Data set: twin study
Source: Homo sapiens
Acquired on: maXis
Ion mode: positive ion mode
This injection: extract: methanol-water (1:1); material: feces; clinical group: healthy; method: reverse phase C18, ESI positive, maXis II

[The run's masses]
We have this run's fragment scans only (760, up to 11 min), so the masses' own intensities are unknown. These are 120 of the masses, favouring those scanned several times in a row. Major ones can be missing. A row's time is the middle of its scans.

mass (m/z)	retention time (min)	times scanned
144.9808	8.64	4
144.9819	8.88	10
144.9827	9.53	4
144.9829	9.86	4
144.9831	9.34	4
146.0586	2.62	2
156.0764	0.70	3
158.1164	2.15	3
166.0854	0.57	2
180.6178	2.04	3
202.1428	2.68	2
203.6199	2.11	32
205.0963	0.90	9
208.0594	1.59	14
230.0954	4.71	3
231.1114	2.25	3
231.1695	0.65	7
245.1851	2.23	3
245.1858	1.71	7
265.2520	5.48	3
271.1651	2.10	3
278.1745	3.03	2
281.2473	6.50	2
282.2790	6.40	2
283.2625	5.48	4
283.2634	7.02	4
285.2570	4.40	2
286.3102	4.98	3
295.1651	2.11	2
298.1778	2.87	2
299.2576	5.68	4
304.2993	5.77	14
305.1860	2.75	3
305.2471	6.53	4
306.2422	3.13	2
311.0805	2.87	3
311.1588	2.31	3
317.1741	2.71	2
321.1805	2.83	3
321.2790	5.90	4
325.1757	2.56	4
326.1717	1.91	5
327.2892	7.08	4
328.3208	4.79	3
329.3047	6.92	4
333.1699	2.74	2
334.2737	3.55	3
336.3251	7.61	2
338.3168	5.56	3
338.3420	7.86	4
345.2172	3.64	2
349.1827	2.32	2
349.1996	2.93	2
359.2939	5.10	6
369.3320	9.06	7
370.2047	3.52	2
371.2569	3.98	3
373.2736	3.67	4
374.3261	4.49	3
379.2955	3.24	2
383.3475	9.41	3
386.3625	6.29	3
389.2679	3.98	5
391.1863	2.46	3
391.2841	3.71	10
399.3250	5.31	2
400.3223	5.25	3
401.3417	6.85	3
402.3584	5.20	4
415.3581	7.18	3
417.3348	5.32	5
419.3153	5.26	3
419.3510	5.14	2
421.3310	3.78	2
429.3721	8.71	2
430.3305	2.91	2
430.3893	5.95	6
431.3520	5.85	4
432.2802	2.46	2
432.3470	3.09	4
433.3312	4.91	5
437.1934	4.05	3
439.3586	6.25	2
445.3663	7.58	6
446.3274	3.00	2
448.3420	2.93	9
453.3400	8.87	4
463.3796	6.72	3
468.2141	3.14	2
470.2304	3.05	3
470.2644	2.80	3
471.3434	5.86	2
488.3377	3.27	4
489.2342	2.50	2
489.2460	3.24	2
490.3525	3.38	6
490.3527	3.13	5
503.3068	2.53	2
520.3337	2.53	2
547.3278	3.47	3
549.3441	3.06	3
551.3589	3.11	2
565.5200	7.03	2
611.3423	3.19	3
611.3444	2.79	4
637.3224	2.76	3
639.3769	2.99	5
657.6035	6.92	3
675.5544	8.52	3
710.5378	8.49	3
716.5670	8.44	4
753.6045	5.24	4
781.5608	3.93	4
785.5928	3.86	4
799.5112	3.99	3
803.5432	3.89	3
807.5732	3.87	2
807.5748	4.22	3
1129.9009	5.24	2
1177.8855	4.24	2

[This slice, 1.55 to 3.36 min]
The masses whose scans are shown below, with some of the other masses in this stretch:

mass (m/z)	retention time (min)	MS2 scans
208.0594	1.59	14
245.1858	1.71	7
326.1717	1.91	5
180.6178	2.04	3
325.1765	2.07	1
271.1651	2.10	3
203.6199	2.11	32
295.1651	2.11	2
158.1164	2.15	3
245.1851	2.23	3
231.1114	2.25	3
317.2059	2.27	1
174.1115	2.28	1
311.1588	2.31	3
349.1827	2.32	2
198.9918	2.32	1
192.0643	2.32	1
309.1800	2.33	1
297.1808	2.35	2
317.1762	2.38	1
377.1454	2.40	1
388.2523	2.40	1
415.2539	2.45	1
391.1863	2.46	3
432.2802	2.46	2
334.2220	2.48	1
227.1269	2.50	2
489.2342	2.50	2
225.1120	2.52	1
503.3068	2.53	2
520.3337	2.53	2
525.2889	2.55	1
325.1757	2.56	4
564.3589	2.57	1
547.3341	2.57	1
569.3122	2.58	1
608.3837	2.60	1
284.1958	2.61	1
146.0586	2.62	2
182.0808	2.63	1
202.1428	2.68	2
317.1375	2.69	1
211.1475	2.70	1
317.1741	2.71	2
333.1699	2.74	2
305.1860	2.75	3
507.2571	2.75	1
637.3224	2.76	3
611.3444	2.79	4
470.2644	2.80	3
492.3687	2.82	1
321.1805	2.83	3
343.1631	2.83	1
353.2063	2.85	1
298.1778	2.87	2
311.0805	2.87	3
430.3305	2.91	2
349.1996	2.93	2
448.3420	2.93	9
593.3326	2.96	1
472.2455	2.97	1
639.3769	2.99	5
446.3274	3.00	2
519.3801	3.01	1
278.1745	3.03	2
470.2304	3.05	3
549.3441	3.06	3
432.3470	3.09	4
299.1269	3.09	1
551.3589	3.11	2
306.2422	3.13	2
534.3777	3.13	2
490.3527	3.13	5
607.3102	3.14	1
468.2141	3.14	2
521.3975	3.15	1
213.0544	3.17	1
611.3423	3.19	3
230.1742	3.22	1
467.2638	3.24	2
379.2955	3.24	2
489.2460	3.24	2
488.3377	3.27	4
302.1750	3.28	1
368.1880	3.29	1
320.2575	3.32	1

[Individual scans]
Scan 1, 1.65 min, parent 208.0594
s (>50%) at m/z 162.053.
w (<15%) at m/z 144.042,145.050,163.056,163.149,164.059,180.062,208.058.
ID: C10H10NO4+; most likely C10H9NO4 as [M+H]+. No structure assigned. This scan alone may not settle the call.
Assigned peaks:
  m/z 162.053 C9H8NO2+
  m/z 208.058 C10H10NO4+ precursor
Chance of each structure for C10H9NO4 [M+H]+:
  2-(6-hydroxy-2-oxo-1,3-dihydroindol-3-yl)acetic acid, O=C(O)CC1C(=O)Nc2cc(O)ccc21, p=7%
  2-(7-hydroxy-2-oxo-1,3-dihydroindol-3-yl)acetic acid, O=C(O)CC1C(=O)Nc2c(O)cccc21, p=6%
  2-(5-hydroxy-2-oxo-1,3-dihydroindol-3-yl)acetic acid, O=C(O)CC1C(=O)Nc2ccc(O)cc21 (in silico), p=4%
  none of these, p=83%

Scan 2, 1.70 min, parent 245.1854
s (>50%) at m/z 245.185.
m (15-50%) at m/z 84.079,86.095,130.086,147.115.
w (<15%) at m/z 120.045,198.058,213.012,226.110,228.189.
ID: Best ion formula, uncertain: C12H25N2O3+. This scan alone may not settle the call.

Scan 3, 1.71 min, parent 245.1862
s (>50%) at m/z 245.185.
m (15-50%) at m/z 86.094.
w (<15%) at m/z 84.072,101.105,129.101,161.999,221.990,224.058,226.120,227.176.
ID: Ion formula C12H25N2O3+; adduct and structure open. This scan alone may not settle the call.

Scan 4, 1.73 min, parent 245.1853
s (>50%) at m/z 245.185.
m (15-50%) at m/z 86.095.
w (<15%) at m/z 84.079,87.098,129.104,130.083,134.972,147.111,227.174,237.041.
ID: C12H25N2O3+; most likely C12H24N2O3 as [M+H]+. No structure assigned.

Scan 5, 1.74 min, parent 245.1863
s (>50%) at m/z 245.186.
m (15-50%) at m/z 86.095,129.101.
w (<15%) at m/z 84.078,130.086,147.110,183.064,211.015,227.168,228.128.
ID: Small ions: 130.086 C6H12NO2+, 86.095 C5H12N+. Often a marker: 86.095 (leucine or isoleucine immonium); isomers are possible. No formula scored well. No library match.

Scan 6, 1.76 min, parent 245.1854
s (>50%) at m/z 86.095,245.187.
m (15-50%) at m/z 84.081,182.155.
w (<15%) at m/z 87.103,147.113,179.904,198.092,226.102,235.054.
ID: Small ions: 86.095 C5H12N+, 84.081 C5H10N+. Often a marker: 86.095 (leucine or isoleucine immonium), 84.081 (lysine or pipecolate immonium); isomers are possible. No formula scored well. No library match.

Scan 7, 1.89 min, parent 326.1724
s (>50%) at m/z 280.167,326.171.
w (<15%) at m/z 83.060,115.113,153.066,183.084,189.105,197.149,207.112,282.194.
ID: Precursor loses CH2O2 to 280.167. Small ions: 83.060 C4H7N2+. No formula scored well. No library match.

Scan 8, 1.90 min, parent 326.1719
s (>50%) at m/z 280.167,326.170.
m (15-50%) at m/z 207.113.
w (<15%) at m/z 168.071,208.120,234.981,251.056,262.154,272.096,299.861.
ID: Best ion formula, uncertain: C18H25NNaO3+.
Assigned peaks:
  m/z 262.154 C17H21NNa+
  m/z 280.167 C17H23NNaO+
  m/z 326.170 C18H25NNaO3+ precursor

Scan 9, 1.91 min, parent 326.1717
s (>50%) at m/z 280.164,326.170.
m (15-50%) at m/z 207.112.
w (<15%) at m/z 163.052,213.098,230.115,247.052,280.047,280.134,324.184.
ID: Precursor loses CH2O2 to 280.164. Candidate ion formulas, none certain: C15H24N3O5+, score 0.09. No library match.

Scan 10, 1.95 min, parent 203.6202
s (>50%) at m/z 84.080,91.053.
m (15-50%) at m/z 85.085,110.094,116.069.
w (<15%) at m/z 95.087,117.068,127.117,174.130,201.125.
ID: No formula scored well. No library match.

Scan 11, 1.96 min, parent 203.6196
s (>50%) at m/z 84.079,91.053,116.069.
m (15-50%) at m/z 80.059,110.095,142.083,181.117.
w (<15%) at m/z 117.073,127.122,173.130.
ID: No formula scored well. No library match.

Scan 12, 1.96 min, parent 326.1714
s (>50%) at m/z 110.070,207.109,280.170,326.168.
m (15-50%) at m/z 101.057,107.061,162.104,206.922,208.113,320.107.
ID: Small ions: 110.070 C5H8N3+. Often a marker: 110.070 (histidine immonium); isomers are possible. No formula scored well. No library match.

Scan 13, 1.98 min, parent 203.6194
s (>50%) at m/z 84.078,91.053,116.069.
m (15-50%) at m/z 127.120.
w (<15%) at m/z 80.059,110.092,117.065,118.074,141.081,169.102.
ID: No formula scored well. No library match.

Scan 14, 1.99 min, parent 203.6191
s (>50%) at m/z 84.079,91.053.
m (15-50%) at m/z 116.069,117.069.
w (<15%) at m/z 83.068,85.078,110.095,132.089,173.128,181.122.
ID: No formula scored well. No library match.

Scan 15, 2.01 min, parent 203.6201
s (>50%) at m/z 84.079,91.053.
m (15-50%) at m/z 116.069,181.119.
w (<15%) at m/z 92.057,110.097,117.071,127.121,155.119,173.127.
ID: No formula scored well. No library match.

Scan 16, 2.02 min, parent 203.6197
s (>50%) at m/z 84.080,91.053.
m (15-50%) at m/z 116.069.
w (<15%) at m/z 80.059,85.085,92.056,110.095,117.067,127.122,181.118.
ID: No formula scored well. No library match.

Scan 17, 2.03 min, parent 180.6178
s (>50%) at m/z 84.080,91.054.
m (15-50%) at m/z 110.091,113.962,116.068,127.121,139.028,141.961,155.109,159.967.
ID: No formula scored well. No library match.

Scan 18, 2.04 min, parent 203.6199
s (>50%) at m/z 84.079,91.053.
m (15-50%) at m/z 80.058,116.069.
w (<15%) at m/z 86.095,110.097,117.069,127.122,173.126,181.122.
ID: No formula scored well. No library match.

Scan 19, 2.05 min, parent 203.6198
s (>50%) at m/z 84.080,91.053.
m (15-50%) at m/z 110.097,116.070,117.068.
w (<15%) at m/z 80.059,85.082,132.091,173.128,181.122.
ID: No formula scored well. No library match.

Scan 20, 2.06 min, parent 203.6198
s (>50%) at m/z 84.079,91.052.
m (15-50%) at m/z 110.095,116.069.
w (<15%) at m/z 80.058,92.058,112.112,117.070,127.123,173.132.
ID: No formula scored well. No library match.

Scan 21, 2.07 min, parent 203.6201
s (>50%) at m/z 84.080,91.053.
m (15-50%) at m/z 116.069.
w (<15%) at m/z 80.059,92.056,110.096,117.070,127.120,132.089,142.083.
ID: No formula scored well. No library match.

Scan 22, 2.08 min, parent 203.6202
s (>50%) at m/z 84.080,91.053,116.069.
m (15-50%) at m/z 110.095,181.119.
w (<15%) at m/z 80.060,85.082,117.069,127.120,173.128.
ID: No formula scored well. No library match.

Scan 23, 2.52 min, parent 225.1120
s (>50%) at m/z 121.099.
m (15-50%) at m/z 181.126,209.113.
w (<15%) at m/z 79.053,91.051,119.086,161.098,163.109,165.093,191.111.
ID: Ion formula C12H17O4+; adduct and structure open.
Assigned peaks:
  m/z 79.053 C6H7+
  m/z 121.099 C9H13+

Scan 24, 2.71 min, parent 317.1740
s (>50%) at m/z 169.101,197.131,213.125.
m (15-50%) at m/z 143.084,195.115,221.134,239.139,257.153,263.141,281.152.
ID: Ion formula C19H25O4+; adduct and structure open.
Assigned peaks:
  m/z 143.084 C11H11+
  m/z 169.101 C13H13+
  m/z 195.115 C15H15+
  m/z 197.131 C15H17+
  m/z 213.125 C15H17O+
  m/z 257.153 C17H21O2+
  m/z 263.141 C19H19O+
  m/z 281.152 C19H21O2+

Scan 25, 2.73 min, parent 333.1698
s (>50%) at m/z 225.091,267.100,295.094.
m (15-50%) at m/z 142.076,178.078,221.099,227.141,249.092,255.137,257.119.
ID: C19H25O5+; most likely C19H24O5 as [M+H]+. No structure assigned. Some main peaks are unassigned, so the spectrum may be mixed.

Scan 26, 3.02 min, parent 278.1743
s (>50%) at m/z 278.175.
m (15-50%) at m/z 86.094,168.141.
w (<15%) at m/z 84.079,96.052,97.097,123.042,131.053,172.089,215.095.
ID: Ion formula C16H24NO3+; adduct and structure open. This scan alone may not settle the call.

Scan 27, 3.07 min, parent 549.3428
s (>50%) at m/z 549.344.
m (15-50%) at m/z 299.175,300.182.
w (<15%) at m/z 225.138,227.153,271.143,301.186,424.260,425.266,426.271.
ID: C32H45N4O4+; most likely C32H44N4O4 as [M+H]+. No structure assigned. Likely class: Tetrapyrroles and derivatives. This scan alone may not settle the call.
Assigned peaks:
  m/z 225.138 C15H17N2+
  m/z 227.153 C15H19N2+
  m/z 271.143 C16H19N2O2+
  m/z 299.175 C18H23N2O2+
  m/z 300.182 C18H24N2O2+•
  m/z 424.260 C30H34NO+
  m/z 425.266 C27H37O4+

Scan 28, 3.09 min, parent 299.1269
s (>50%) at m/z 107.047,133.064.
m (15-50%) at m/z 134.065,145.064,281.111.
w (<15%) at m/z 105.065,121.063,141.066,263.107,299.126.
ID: Tentatively Enterolactone, O=C1OCC(Cc2cccc(O)c2)C1Cc1cccc(O)c1 or a related isomer (C18H18O4, [M+H]+).

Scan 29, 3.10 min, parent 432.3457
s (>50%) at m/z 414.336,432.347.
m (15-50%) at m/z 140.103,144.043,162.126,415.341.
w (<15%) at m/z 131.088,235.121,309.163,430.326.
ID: Ion formula C27H46NO3+; adduct and structure open.
Assigned peaks:
  m/z 144.043 C9H6NO+
  m/z 162.126 C11H16N+
  m/z 414.336 C27H44NO2+
  m/z 432.347 C27H46NO3+ precursor

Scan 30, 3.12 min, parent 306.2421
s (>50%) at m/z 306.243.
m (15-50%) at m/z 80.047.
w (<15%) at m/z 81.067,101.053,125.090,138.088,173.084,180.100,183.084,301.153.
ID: Ion formula C19H32NO2+; adduct and structure open.

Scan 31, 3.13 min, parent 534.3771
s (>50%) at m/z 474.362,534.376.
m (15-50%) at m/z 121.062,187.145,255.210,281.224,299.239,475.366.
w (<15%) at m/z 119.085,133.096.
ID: Best ion formula, uncertain: C31H52NO6+. This scan alone may not settle the call.

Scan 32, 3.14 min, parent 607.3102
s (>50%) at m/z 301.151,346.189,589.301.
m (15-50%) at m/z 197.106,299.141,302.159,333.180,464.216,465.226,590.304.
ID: Best ion formula, uncertain: C33H43N4O7+. Likely class: Tetrapyrroles and derivatives. This scan alone may not settle the call.
Assigned peaks:
  m/z 197.106 C13H13N2+
  m/z 299.141 C22H19O+
  m/z 301.151 C17H21N2O3+
  m/z 302.159 C14H24NO6+
  m/z 333.180 C18H25N2O4+
  m/z 346.189 C22H24N3O+
  m/z 464.216 C26H30N3O5+
  m/z 465.226 C28H33O6+
  m/z 589.301 C33H41N4O6+

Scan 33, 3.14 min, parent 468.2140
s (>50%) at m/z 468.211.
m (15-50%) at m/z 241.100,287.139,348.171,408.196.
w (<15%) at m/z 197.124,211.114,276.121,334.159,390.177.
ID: Best ion formula, uncertain: C25H30N3O6+. This scan alone may not settle the call.
Assigned peaks:
  m/z 241.100 C19H13+
  m/z 276.121 C15H18NO4+
  m/z 287.139 C16H19N2O3+
  m/z 348.171 C23H24O3+•
  m/z 390.177 C23H24N3O3+
  m/z 468.211 C25H30N3O6+ precursor

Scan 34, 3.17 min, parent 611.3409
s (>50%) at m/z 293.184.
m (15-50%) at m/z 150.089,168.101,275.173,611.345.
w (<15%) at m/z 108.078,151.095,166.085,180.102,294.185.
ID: C33H47N4O7+; most likely C33H46N4O7 as [M+H]+. No structure assigned. This scan alone may not settle the call.
Assigned peaks:
  m/z 150.089 C7H10N4+•
  m/z 166.085 C9H12NO2+
  m/z 168.101 C9H14NO2+
  m/z 180.102 C10H14NO2+
  m/z 275.173 C16H23N2O2+
  m/z 293.184 C16H25N2O3+
  m/z 611.345 C33H47N4O7+ precursor

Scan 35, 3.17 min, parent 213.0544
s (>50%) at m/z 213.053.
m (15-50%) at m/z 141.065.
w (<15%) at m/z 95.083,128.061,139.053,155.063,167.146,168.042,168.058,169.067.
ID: Ion formula C13H9O3+; adduct and structure open.

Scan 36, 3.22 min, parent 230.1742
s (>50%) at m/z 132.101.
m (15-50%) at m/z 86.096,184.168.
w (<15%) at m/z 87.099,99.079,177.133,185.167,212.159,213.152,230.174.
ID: C12H24NO3+; most likely C12H23NO3 as [M+H]+. No structure assigned. Likely class: Carboxylic acids and derivatives.
Assigned peaks:
  m/z 86.096 C5H12N+
  m/z 132.101 C6H14NO2+
  m/z 184.168 C11H22NO+
  m/z 230.174 C12H24NO3+ precursor

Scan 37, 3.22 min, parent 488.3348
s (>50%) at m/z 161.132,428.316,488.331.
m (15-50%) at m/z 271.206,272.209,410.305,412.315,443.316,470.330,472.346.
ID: Best ion formula, uncertain: C29H46NO5+.

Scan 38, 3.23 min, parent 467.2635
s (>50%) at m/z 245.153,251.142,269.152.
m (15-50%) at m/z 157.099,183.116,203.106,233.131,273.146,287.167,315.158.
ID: C25H39O8+; most likely C25H38O8 as [M+H]+. No structure assigned.
Assigned peaks:
  m/z 157.099 C12H13+
  m/z 183.116 C14H15+
  m/z 203.106 C13H15O2+
  m/z 233.131 C18H17+
  m/z 245.153 C16H21O2+
  m/z 251.142 C18H19O+
  m/z 273.146 C17H21O3+

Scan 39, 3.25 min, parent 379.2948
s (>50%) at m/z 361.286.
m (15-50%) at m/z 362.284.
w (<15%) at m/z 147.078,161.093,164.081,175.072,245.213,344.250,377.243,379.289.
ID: Best ion formula, uncertain: C22H39N2O3+.

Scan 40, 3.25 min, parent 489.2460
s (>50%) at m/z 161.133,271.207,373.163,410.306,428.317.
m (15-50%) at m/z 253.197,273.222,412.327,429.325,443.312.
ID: Appears at about the same time as scan 38, and together they fit one molecule, C25H38O8, as [M+H]+ there and [M+Na]+ here. From this scan alone: No formula scored well. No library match.

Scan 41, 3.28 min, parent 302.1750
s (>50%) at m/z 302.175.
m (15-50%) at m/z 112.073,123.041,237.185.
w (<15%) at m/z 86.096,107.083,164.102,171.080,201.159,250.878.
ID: Best ion formula, uncertain: C18H24NO3+.

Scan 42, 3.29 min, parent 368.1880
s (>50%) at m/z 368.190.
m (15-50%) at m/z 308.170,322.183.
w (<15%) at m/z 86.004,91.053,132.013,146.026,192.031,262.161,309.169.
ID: Small ions: 91.053 C7H7+. Often a marker: 91.053 (benzyl or tropylium); isomers are possible. No formula scored well. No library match.

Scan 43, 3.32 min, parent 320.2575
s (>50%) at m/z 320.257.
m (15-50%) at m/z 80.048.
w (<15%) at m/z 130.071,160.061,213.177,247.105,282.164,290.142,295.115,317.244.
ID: Best ion formula, uncertain: C20H34NO2+.

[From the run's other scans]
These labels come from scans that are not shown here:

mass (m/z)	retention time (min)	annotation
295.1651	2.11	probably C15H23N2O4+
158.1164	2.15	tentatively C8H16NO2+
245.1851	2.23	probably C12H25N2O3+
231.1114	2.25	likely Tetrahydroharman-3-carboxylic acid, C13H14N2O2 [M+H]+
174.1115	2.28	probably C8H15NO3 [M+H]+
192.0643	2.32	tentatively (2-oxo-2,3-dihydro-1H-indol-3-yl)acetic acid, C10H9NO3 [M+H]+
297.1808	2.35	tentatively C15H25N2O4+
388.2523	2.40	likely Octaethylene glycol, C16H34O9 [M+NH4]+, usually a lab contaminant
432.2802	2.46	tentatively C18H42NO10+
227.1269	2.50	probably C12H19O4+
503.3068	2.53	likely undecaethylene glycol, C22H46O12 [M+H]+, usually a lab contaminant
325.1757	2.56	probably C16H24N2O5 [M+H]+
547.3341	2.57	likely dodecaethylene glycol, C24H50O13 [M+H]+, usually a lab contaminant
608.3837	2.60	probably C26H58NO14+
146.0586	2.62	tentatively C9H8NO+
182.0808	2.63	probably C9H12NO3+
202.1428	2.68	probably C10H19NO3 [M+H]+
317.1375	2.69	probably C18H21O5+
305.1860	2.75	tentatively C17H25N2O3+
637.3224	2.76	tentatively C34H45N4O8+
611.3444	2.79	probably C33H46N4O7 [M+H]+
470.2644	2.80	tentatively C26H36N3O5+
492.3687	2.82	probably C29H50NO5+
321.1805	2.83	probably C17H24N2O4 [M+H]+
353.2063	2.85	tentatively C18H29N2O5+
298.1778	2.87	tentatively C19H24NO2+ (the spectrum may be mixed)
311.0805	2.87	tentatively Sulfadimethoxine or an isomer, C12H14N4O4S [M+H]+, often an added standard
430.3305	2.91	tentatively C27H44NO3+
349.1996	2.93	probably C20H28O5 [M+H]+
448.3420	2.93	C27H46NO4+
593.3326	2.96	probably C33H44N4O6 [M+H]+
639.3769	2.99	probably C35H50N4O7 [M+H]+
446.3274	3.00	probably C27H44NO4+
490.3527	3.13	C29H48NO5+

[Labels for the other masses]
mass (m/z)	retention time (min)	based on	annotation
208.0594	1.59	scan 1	probably C10H9NO4 [M+H]+
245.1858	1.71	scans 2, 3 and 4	probably C12H24N2O3 [M+H]+
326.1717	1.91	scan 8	tentatively C18H25NNaO3+
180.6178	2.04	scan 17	unknown
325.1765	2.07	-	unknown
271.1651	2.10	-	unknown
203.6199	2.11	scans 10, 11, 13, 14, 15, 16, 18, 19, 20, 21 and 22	unknown
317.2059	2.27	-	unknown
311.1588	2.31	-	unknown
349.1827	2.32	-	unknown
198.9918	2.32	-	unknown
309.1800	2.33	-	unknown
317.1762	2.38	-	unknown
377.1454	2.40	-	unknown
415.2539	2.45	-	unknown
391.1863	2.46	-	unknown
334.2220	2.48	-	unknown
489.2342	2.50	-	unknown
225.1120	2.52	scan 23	C12H17O4+
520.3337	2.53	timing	probably [M+NH4]+ of the molecule that gives 503.3068 (likely undecaethylene glycol), usually a lab contaminant
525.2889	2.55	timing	probably [M+Na]+ of the molecule that gives 503.3068 (likely undecaethylene glycol), usually a lab contaminant
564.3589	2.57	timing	probably [M+NH4]+ of the molecule that gives 547.3341 (likely dodecaethylene glycol), usually a lab contaminant
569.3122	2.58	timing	probably [M+Na]+ of the molecule that gives 547.3341 (likely dodecaethylene glycol), usually a lab contaminant
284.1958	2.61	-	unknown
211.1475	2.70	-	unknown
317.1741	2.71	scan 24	C19H25O4+
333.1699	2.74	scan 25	probably C19H24O5 [M+H]+ (the spectrum may be mixed)
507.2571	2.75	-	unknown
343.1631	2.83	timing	probably [M+Na]+ of the molecule that gives 321.1805 (C17H24N2O4)
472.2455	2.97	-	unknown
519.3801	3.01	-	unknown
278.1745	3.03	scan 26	probably C16H24NO3+
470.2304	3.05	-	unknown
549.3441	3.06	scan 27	probably C32H44N4O4 [M+H]+
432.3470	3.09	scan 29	C27H46NO3+
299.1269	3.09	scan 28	tentatively Enterolactone or an isomer, C18H18O4 [M+H]+
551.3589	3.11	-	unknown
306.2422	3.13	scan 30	probably C19H32NO2+
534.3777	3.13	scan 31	tentatively C31H52NO6+
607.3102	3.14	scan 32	tentatively C33H43N4O7+
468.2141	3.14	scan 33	tentatively C25H30N3O6+
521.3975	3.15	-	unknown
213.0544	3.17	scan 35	probably C13H9O3+
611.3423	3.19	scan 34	probably C33H46N4O7 [M+H]+
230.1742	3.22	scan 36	probably C12H23NO3 [M+H]+
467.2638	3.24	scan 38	probably C25H38O8 [M+H]+
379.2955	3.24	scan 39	tentatively C22H39N2O3+
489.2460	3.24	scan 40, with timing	probably [M+Na]+ of the molecule that gives 467.2638 (C25H38O8)
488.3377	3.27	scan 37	tentatively C29H46NO5+
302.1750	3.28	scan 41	tentatively C18H24NO3+
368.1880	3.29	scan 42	unknown
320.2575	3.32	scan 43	tentatively C20H34NO2+

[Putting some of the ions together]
- At 2.53 min, 3 masses probably come from one molecule, likely undecaethylene glycol (C22H46O12), usually a lab contaminant: 503.3068 [M+H]+, 525.2889 [M+Na]+ and 520.3337 [M+NH4]+.
- At 2.57 min, 3 masses probably come from one molecule, likely dodecaethylene glycol (C24H50O13), usually a lab contaminant: 547.3341 [M+H]+, 569.3122 [M+Na]+ and 564.3589 [M+NH4]+.
- At 2.83 min, 2 masses probably come from one molecule, C17H24N2O4: 321.1805 [M+H]+ and 343.1631 [M+Na]+.
- At 3.24 min, 2 masses probably come from one molecule, C25H38O8: 467.2638 [M+H]+ and 489.2460 [M+Na]+.